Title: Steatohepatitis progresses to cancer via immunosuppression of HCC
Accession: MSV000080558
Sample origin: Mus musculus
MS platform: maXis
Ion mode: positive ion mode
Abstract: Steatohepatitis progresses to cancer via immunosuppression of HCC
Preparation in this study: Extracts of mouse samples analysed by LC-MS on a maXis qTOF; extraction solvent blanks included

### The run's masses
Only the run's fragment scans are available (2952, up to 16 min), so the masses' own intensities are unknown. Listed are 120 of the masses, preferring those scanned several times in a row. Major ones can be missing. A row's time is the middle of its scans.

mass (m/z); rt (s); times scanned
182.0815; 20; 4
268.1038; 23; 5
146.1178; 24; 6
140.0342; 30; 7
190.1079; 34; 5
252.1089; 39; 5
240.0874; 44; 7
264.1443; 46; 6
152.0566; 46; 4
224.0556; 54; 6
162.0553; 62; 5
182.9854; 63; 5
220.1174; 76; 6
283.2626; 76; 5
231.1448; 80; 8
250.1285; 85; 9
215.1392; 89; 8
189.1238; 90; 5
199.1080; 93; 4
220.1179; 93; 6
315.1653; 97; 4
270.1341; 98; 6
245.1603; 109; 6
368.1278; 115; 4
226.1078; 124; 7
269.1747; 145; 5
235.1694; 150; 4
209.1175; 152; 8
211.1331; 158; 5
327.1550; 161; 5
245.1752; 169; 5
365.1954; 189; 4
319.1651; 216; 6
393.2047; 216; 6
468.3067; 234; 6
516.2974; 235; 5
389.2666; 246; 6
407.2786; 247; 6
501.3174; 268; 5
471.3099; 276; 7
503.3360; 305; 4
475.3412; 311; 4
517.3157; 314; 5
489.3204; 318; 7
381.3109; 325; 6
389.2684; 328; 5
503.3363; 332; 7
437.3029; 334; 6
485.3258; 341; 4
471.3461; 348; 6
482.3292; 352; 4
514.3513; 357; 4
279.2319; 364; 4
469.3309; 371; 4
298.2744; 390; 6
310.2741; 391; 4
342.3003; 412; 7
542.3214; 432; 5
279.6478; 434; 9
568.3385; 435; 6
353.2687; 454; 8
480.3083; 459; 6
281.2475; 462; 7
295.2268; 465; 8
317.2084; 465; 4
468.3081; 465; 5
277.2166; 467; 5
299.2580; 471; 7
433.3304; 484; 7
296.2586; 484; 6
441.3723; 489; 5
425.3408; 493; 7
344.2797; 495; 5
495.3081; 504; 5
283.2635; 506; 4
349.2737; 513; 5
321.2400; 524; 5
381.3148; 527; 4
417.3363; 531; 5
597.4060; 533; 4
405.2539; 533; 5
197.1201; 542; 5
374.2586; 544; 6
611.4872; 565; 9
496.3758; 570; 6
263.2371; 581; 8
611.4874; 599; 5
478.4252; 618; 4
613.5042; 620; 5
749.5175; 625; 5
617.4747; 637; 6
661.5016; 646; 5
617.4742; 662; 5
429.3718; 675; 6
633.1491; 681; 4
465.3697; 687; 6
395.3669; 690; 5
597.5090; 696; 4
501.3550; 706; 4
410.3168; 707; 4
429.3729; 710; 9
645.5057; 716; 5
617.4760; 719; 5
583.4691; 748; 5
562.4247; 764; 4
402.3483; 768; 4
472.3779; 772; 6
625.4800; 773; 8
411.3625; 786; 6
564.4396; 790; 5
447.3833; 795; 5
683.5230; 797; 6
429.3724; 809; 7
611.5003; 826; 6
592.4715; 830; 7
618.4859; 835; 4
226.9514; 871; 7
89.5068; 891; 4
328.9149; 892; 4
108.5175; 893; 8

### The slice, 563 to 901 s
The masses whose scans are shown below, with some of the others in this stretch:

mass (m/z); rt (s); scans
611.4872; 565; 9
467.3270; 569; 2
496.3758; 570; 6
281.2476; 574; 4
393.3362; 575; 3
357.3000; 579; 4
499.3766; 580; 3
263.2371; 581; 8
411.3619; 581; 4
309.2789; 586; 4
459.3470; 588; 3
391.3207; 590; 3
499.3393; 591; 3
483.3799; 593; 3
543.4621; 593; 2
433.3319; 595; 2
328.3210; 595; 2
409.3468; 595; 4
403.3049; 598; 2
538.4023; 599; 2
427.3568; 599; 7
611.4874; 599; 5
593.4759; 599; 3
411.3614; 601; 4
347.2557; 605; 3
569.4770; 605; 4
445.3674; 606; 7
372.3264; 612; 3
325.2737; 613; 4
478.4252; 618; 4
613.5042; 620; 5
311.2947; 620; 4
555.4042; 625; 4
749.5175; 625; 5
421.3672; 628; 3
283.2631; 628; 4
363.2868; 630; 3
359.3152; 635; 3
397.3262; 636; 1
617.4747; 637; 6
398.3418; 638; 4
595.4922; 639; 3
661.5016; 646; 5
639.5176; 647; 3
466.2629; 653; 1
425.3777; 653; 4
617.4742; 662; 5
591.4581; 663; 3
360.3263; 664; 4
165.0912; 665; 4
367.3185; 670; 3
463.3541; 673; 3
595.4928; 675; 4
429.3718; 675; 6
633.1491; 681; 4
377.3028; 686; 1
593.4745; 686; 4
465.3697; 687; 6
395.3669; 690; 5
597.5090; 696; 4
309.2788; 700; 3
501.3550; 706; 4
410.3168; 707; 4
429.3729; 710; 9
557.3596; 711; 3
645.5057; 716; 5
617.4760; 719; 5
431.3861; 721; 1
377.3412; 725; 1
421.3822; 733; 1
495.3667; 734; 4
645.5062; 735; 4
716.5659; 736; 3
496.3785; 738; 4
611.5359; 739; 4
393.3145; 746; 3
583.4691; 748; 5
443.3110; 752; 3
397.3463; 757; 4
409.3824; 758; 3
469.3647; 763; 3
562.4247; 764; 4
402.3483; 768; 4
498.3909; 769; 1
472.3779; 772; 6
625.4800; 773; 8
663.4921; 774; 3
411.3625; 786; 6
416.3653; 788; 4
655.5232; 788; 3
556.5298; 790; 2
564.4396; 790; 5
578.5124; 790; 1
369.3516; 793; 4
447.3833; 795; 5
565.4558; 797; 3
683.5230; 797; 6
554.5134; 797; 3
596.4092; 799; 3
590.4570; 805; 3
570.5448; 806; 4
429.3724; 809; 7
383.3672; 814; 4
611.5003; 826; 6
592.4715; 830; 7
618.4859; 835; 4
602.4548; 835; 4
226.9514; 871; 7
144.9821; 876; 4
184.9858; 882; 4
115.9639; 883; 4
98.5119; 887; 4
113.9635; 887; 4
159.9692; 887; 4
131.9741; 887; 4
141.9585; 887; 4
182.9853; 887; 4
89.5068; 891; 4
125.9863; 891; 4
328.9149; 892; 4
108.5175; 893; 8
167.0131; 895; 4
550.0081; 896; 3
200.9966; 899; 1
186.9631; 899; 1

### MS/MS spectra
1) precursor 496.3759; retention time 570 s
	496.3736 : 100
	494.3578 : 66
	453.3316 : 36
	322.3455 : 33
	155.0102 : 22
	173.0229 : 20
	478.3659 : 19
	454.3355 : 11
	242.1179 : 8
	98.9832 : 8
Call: Ion formula C25H55NO6P+; adduct and structure open. (p = 0.99). Likely class: Glycerophospholipids.
Annotated peaks:
m/z 496.3736 C25H55NO6P+ (precursor)
m/z 478.3659 C25H53NO5P+ (H2O lost)
m/z 453.3316 C23H50O6P+ (C2H5N lost)
m/z 322.3455 C22H44N+
m/z 155.0102 C3H8O5P+
m/z 98.9832 H4O4P+

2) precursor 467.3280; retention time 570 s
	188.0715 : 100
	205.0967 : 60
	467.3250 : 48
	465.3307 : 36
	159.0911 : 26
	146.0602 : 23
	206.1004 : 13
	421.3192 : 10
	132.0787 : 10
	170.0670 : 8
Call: Ion formula C29H43N2O3+; adduct and structure open.

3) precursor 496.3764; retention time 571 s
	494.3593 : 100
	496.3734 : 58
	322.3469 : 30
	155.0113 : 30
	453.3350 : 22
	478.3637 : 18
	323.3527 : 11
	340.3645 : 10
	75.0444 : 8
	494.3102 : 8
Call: Ion formula C25H55NO6P+; adduct and structure open.

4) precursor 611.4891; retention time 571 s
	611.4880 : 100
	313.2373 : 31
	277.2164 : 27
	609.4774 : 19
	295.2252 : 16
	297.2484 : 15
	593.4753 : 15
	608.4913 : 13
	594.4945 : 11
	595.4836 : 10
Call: Ion formula probably C36H67O7+.

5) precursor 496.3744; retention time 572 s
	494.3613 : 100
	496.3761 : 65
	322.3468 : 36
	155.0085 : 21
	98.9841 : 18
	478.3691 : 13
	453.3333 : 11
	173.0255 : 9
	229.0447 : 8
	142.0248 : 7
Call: Ion formula C25H55NO6P+; adduct and structure open.

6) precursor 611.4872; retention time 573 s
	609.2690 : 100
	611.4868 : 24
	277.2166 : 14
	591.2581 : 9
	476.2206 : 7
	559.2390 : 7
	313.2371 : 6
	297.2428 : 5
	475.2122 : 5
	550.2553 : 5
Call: Ion formula probably C36H67O7+. This scan alone may not settle the call.

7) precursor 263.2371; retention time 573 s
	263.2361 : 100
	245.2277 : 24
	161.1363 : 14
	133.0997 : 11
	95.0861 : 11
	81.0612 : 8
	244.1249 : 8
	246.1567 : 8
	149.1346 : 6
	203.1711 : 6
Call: Ion formula C18H31O+; adduct and structure open.

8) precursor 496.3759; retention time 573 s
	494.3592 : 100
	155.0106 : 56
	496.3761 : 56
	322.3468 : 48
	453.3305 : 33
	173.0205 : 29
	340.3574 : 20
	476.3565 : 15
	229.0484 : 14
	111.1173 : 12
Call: Ion formula C25H55NO6P+; adduct and structure open.

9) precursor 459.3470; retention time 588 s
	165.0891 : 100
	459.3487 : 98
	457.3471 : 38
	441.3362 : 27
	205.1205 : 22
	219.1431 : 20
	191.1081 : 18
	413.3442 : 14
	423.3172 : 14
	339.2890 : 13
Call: Ion formula probably C29H47O4+.

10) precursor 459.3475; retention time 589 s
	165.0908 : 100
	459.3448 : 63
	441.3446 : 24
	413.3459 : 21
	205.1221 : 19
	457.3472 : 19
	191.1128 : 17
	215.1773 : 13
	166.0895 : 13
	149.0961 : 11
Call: Ion formula probably C29H47O4+. (p = 0.89). Likely class: Prenol lipids.
Annotated peaks:
m/z 459.3448 C29H47O4+ (precursor)
m/z 205.1221 C13H17O2+
m/z 165.0908 C10H13O2+
m/z 149.0961 C10H13O+

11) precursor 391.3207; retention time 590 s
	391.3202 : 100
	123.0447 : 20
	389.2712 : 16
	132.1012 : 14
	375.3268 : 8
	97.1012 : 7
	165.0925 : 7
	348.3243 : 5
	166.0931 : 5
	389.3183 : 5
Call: Ion formula probably C25H43O3+.

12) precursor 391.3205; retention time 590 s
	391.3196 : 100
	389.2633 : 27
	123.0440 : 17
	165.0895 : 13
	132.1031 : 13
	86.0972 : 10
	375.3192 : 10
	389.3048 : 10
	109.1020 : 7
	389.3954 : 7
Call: Fragments with one fitting formula: 123.0440 C7H7O2+. No confident formula. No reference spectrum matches.

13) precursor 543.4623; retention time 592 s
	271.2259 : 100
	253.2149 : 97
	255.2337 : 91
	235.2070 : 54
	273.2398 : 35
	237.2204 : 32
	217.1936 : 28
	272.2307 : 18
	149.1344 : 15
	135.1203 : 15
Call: Ion formula probably C32H63O6+. This scan alone may not settle the call.

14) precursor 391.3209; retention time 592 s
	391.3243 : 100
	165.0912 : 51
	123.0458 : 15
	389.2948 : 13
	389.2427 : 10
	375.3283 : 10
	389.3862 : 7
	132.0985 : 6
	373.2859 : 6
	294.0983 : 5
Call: Fragments with one fitting formula: 165.0912 C10H13O2+. No confident formula. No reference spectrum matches.

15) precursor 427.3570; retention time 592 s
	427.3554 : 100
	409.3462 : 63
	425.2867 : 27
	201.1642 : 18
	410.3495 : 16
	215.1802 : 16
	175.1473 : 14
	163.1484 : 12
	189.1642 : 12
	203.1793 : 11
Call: Ion C29H47O2+, likely [M+H]+ of C29H46O2; structure open. (p = 0.79).
Annotated peaks:
m/z 427.3554 C29H47O2+ (precursor)
m/z 409.3462 C29H45O+ (H2O lost)
m/z 215.1802 C16H23+
m/z 203.1793 C15H23+
m/z 201.1642 C15H21+
m/z 189.1642 C14H21+
m/z 175.1473 C13H19+
m/z 163.1484 C12H19+

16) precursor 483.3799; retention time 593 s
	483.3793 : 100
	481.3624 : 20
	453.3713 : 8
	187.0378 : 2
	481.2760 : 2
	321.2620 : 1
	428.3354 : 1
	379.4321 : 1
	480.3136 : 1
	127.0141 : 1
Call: Ion formula probably C30H52NaO3+. This scan alone may not settle the call.

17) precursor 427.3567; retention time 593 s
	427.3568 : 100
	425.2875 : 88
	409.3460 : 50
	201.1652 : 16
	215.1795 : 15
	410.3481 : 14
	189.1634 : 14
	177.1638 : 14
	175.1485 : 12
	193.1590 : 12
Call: Ion formula C29H47O2+; adduct and structure open. (p = 0.96).
Ranked candidates for C29H46O2 [M+H]+:
C=C(C)C1CCC2(C=O)CCC3(C)C(CCC4C5(C)CCC(O)C(C)C5CCC43C)C12: 6%
CC1(C)CCC2(O)CCC3(C)C(=CCC4C5(C)CCC(=O)C(C)(C)C5CCC43C)C2C1: 5%
none of these: 89%
Annotated peaks:
m/z 427.3568 C29H47O2+ (precursor)
m/z 409.3460 C29H45O+ (H2O lost)
m/z 215.1795 C16H23+
m/z 193.1590 C13H21O+
m/z 189.1634 C14H21+
m/z 177.1638 C13H21+
m/z 175.1485 C13H19+

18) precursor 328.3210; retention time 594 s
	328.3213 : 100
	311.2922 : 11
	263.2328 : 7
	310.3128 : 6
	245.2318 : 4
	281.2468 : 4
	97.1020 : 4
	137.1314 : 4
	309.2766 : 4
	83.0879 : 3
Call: Ion formula C20H42NO2+; adduct and structure open.

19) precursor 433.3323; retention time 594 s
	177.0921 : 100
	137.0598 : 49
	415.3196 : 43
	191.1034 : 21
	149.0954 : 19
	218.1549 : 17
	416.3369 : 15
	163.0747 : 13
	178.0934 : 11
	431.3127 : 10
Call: Ion formula probably C27H45O4+.

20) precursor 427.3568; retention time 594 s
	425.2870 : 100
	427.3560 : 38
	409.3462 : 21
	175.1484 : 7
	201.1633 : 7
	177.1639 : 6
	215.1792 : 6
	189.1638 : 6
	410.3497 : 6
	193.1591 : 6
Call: Ion formula C29H47O2+; adduct and structure open. Much of the strong signal is not assigned to this ion.

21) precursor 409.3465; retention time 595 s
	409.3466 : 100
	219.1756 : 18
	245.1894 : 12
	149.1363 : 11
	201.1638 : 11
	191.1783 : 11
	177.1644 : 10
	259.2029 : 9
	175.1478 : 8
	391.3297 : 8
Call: Ion formula probably C29H45O+.

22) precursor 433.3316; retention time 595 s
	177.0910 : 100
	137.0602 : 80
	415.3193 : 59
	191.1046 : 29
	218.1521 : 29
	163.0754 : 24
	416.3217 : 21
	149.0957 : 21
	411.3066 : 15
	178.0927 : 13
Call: Ion formula C27H45O4+; adduct and structure open. (p = 0.99).
Ranked candidates for C27H44O4 [M+H]+:
Cc1cc(O)cc2c1OC(C)(CCCC(C)CCCC(C)CCCC(C)C(=O)O)CC2: 11%
none of these: 89%
Annotated peaks:
m/z 415.3193 C27H43O3+ (H2O lost)
m/z 177.0910 C11H13O2+
m/z 163.0754 C10H11O2+
m/z 149.0957 C10H13O+
m/z 137.0602 C8H9O2+

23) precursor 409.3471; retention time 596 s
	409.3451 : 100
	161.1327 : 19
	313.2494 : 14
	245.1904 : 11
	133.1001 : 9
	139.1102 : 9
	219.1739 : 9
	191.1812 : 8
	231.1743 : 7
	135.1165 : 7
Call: Ion formula probably C29H45O+. This scan alone may not settle the call.

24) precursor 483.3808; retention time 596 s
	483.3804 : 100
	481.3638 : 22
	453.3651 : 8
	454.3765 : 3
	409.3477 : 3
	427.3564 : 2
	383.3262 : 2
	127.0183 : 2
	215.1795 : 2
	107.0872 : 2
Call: Ion formula probably C30H52NaO3+.

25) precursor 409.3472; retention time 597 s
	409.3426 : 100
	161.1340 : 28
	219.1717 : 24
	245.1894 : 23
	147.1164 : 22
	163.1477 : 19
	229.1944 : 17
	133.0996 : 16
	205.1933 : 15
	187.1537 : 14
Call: Fragments with one fitting formula: 163.1477 C12H19+, 147.1164 C11H15+. No confident formula. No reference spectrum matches.

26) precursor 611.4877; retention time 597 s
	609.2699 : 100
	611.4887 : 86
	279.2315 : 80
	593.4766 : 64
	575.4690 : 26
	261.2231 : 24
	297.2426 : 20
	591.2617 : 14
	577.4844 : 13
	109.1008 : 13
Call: Ion formula probably C36H67O7+. (p = 0.56).
Annotated peaks:
m/z 611.4887 C36H67O7+ (precursor)
m/z 593.4766 C36H65O6+ (H2O lost)
m/z 575.4690 C36H63O5+ (2 H2O lost)
m/z 297.2426 C18H33O3+
m/z 279.2315 C18H31O2+
m/z 109.1008 C8H13+

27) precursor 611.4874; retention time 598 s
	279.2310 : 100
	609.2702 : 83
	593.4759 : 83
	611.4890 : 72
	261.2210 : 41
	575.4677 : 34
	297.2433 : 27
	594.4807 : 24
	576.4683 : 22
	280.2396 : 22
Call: Ion formula probably C36H67O7+. (p = 0.56).
Annotated peaks:
m/z 611.4890 C36H67O7+ (precursor)
m/z 593.4759 C36H65O6+ (H2O lost)
m/z 575.4677 C36H63O5+ (2 H2O lost)
m/z 297.2433 C18H33O3+
m/z 279.2310 C18H31O2+
m/z 261.2210 C18H29O+

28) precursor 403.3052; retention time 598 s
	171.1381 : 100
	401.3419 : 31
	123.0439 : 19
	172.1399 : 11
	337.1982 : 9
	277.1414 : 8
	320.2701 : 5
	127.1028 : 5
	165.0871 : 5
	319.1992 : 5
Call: [M+H]+ of C22H42O6; a weak lead is Triethylene glycol bis(2-ethylhexanoate), CCCCC(CC)C(=O)OCCOCCOCCOC(=O)C(CC)CCCC or something close to it. (p = 0.58).
Ranked candidates for C22H42O6 [M+H]+:
Triethylene glycol bis(2-ethylhexanoate), CCCCC(CC)C(=O)OCCOCCOCCOC(=O)C(CC)CCCC: 19%
2-[2-[2-(2-ethylhexanoyloxy)ethoxy]ethoxy]ethyl octanoate, CCCCCCCC(=O)OCCOCCOCCOC(=O)C(CC)CCCC: 3%
none of these: 78%
Annotated peaks:
m/z 171.1381 C10H19O2+
m/z 123.0439 C7H7O2+

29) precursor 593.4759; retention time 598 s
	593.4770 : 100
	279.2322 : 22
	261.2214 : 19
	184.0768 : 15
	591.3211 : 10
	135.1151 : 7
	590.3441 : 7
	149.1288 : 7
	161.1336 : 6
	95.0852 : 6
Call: Fragments with one fitting formula: 95.0852 C7H11+. No confident formula. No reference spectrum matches.

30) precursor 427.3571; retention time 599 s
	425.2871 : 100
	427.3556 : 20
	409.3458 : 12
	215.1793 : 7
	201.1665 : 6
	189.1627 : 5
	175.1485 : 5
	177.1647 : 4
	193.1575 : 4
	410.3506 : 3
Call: Ion formula C29H47O2+; adduct and structure open. This scan alone may not settle the call. Much of the strong signal is not assigned to this ion.

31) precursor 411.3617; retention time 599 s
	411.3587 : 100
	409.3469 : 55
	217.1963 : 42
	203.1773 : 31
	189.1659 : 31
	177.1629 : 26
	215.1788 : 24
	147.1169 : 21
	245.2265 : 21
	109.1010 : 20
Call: Fragments with one fitting formula: 147.1169 C11H15+, 109.1010 C8H13+. No confident formula. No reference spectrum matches.

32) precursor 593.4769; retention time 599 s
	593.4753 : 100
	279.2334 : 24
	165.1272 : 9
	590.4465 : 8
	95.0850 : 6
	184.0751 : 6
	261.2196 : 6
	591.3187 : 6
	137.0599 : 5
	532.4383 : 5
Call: Ion formula probably C36H65O6+. Another ion of the same compound would help confirm this.

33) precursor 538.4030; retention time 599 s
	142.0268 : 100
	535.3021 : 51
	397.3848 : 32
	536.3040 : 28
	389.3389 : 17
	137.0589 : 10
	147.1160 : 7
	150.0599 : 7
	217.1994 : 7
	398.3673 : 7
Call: Ion formula C31H57NO4P+; adduct and structure open. This scan alone may not settle the call.

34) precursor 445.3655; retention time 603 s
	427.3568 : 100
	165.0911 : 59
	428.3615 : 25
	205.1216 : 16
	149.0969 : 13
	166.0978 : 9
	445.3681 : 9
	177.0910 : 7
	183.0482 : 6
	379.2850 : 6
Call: Ion formula C29H49O3+; adduct and structure open. (p = 1.00). Likely class: Prenol lipids.
Ranked candidates for C29H48O3 [M+H]+:
Cc1c(C)c2c(c(C)c1O)CCC(C)(CCCC(C)CCCC(C)CCCC(C)C=O)O2 (in silico): 9%
CC(C)=CCCC(C)CCCC(C)CCCC(C)(O)CCC1=C(C)C(=O)C(C)=C(C)C1=O: 3%
none of these: 88%
Annotated peaks:
m/z 445.3681 C29H49O3+ (precursor)
m/z 427.3568 C29H47O2+ (H2O lost)
m/z 205.1216 C13H17O2+
m/z 177.0910 C11H13O2+
m/z 165.0911 C10H13O2+
m/z 149.0969 C10H13O+

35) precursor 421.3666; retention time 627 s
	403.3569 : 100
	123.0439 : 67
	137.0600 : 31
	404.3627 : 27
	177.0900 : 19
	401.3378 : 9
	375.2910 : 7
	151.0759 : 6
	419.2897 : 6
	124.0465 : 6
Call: Ion C27H49O3+, likely [M+H]+ of C27H48O3; structure open. (p = 0.94). Likely class: Fatty Acyls.
Annotated peaks:
m/z 403.3569 C27H47O2+ (H2O lost)
m/z 177.0900 C11H13O2+
m/z 151.0759 C9H11O2+
m/z 137.0600 C8H9O2+
m/z 123.0439 C7H7O2+

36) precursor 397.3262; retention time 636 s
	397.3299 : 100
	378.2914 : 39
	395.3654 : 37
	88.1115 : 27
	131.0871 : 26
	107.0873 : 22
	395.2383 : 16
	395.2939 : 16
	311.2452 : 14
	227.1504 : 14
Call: Fragments with one fitting formula: 88.1115 C5H14N+. No confident formula. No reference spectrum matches.

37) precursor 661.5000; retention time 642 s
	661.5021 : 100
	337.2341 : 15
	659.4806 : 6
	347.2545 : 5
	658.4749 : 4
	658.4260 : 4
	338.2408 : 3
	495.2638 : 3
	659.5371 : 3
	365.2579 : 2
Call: Ranked ion formulas (unconfirmed): C35H69N2O9+ 0.10. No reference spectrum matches.

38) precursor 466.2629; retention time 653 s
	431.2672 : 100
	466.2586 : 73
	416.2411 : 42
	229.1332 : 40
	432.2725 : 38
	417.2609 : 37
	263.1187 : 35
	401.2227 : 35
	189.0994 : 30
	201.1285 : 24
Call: No confident formula. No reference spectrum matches.

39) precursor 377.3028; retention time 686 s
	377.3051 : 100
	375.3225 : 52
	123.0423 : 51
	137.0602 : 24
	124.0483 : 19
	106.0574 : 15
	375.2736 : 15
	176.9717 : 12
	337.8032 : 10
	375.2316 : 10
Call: Fragments with one fitting formula: 137.0602 C8H9O2+. No confident formula. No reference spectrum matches.

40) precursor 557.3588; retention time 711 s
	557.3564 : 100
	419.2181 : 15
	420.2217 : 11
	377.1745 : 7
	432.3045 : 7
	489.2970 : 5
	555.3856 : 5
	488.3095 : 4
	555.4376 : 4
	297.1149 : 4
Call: Losses from the precursor: C5H8 to 489.2970. No confident formula. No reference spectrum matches.

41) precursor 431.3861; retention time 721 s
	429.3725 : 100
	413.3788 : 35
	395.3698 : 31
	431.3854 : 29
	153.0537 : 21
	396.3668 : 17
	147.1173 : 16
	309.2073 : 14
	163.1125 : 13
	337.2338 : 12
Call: Fragments with one fitting formula: 147.1173 C11H15+. No confident formula. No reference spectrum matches.

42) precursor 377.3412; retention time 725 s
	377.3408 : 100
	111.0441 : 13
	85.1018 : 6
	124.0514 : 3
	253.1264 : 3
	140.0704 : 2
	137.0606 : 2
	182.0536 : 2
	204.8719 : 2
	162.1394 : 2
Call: Ion C25H45O2+, likely [M+H]+ of C25H44O2; structure open. (p = 0.96).
Ranked candidates for C25H44O2 [M+H]+:
5-Nonadecylresorcinol, CCCCCCCCCCCCCCCCCCCc1cc(O)cc(O)c1: 44%
4-nonadecoxyphenol, CCCCCCCCCCCCCCCCCCCOc1ccc(O)cc1: 21%
2-(5-pentyltetradecyl)benzene-1,3-diol, CCCCCCCCCC(CCCCC)CCCCc1c(O)cccc1O: 4%
3-nonadecoxyphenol, CCCCCCCCCCCCCCCCCCCOc1cccc(O)c1: 3%
none of these: 28%
Annotated peaks:
m/z 377.3408 C25H45O2+ (precursor)
m/z 162.1394 C12H18+•
m/z 124.0514 C7H8O2+•
m/z 111.0441 C6H7O2+
m/z 85.1018 C6H13+

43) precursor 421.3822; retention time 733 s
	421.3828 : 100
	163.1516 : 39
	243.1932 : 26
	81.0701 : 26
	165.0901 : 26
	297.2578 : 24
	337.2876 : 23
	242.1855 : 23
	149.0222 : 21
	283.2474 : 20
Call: Ion formula probably C31H49+. This scan alone may not settle the call. Much of the strong signal is not assigned to this ion.

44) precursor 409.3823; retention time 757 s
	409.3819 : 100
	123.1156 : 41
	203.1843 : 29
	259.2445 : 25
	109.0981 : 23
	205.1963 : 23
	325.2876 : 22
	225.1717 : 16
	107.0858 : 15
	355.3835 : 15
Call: Ion formula probably C30H49+. This scan alone may not settle the call.

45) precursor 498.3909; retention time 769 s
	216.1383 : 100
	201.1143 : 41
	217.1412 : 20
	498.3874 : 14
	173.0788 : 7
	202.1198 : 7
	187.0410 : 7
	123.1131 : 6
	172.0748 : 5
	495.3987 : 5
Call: Ranked ion formulas (unconfirmed): C27H52N3O5+ 0.16. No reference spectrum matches.

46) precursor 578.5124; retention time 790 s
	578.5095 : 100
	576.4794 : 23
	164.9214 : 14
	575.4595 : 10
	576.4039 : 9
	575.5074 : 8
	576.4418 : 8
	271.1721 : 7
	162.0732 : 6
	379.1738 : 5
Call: Ion formula C34H69NNaO4+; adduct and structure open. Another ion of the same compound would help confirm this.

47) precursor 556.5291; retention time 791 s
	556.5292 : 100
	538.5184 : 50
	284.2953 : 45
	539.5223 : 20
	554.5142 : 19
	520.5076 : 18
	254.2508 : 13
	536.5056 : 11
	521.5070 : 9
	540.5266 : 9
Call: Tentatively the lipid Cer 34:0;O3 (C34H69NO4, [M+H]+). (p = 0.58).
Annotated peaks:
m/z 556.5292 C34H70NO4+ (precursor)
m/z 538.5184 C34H68NO3+ (H2O lost)
m/z 520.5076 C34H66NO2+ (2 H2O lost)
m/z 284.2953 C18H38NO+

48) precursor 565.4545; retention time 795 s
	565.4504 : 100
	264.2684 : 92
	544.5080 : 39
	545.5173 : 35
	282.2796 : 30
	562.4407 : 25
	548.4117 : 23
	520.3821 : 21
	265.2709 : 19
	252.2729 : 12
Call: No confident formula. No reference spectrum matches.

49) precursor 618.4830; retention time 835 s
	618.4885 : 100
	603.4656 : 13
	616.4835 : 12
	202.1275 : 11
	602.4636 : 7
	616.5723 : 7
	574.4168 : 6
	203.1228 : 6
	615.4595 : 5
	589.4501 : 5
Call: No confident formula. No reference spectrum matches.

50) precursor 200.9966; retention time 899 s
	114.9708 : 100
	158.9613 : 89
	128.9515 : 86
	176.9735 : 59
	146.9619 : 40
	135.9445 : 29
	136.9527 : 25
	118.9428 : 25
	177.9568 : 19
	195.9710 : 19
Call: Likely inorganic or metal-containing ion. (p = 0.65)

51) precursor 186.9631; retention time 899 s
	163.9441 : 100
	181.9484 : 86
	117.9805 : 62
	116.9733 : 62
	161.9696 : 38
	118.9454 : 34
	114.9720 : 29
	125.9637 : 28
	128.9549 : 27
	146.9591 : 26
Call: Likely inorganic or metal-containing ion. (p = 0.65)

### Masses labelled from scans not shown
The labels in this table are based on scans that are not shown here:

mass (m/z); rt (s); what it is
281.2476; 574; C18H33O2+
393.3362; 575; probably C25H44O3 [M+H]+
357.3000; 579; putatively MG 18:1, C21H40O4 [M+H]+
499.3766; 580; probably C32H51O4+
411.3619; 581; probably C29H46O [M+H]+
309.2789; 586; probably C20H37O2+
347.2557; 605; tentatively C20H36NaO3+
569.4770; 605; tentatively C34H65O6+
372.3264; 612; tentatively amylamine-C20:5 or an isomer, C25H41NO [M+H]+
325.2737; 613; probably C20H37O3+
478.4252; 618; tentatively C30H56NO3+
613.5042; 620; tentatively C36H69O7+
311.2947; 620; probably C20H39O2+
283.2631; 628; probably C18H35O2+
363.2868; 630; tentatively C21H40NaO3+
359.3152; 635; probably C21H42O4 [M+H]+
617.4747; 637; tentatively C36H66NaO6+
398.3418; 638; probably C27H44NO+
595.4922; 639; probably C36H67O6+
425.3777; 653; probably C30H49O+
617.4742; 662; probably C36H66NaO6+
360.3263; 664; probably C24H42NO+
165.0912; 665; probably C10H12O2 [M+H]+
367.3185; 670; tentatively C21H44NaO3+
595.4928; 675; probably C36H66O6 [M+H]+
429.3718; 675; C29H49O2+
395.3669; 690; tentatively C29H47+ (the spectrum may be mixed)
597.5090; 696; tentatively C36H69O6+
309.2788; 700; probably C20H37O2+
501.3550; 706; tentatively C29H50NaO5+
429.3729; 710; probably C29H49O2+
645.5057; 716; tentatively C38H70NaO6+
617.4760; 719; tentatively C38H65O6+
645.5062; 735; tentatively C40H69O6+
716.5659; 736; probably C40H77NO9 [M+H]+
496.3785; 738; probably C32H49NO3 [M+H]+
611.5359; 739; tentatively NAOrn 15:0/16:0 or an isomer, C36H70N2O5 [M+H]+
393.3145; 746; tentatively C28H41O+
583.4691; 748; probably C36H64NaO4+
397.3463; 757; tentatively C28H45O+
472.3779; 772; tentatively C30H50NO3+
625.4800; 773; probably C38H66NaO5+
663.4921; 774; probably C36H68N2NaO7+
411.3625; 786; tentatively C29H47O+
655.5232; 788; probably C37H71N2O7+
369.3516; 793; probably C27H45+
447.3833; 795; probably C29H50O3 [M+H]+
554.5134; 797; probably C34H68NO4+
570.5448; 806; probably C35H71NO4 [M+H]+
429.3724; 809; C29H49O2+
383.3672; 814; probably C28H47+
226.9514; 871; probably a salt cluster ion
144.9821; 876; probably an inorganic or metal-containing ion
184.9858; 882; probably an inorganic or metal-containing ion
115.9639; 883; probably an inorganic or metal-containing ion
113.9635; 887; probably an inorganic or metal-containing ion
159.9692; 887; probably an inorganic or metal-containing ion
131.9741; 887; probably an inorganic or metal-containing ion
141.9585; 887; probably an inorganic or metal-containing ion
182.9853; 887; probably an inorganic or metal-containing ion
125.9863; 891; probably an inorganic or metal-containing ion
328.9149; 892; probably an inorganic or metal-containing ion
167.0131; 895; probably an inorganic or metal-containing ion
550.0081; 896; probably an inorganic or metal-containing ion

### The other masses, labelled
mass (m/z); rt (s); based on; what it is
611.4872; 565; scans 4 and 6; tentatively C36H67O7+
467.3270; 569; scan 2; probably C29H43N2O3+
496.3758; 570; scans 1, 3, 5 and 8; C25H55NO6P+
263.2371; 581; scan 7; probably C18H31O+
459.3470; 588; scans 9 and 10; tentatively C29H47O4+
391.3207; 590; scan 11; tentatively C25H43O3+
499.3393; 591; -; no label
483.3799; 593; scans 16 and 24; tentatively C30H52NaO3+
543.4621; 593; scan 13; tentatively C32H63O6+
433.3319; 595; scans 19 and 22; tentatively C27H45O4+
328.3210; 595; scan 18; probably C20H42NO2+
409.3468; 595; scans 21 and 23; tentatively C29H45O+
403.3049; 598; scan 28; tentatively Triethylene glycol bis(2-ethylhexanoate) or an isomer, C22H42O6 [M+H]+, usually a lab contaminant
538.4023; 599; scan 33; probably C31H57NO4P+
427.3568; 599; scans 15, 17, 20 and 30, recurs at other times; probably C29H46O2 [M+H]+ (perhaps background, or a peak's tail)
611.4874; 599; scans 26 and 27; tentatively C36H67O7+
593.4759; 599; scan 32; tentatively C36H65O6+
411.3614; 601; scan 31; no label
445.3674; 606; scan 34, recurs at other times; C29H49O3+ (perhaps background, or a peak's tail)
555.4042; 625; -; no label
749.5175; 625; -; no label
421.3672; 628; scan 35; probably C27H48O3 [M+H]+
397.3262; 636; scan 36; no label
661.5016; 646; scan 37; no label
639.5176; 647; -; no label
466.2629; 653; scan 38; no label
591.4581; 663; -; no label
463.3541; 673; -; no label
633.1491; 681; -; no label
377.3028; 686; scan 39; no label
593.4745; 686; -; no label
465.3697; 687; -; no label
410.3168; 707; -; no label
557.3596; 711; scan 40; no label
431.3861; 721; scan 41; no label
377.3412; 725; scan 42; probably C25H44O2 [M+H]+
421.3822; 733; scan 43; tentatively C31H49+ (the spectrum may be mixed)
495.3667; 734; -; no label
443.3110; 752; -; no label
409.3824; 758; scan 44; tentatively C30H49+
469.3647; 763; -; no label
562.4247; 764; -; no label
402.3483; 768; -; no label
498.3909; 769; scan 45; no label
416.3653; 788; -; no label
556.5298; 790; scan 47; tentatively Cer 34:0;O3, C34H69NO4 [M+H]+
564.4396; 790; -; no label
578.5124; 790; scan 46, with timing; probably [M+Na]+ of the molecule that gives 556.5298 (tentatively Cer 34:0;O3)
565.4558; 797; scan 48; no label
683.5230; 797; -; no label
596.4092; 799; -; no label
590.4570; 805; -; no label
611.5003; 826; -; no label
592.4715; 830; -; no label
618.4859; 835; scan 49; no label
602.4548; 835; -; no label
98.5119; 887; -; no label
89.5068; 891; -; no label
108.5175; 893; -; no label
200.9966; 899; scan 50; probably an inorganic or metal-containing ion
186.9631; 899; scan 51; probably an inorganic or metal-containing ion

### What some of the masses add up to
- At 790 s, 2 masses probably come from one molecule, tentatively Cer 34:0;O3 (C34H69NO4): 556.5298 [M+H]+ and 578.5124 [M+Na]+.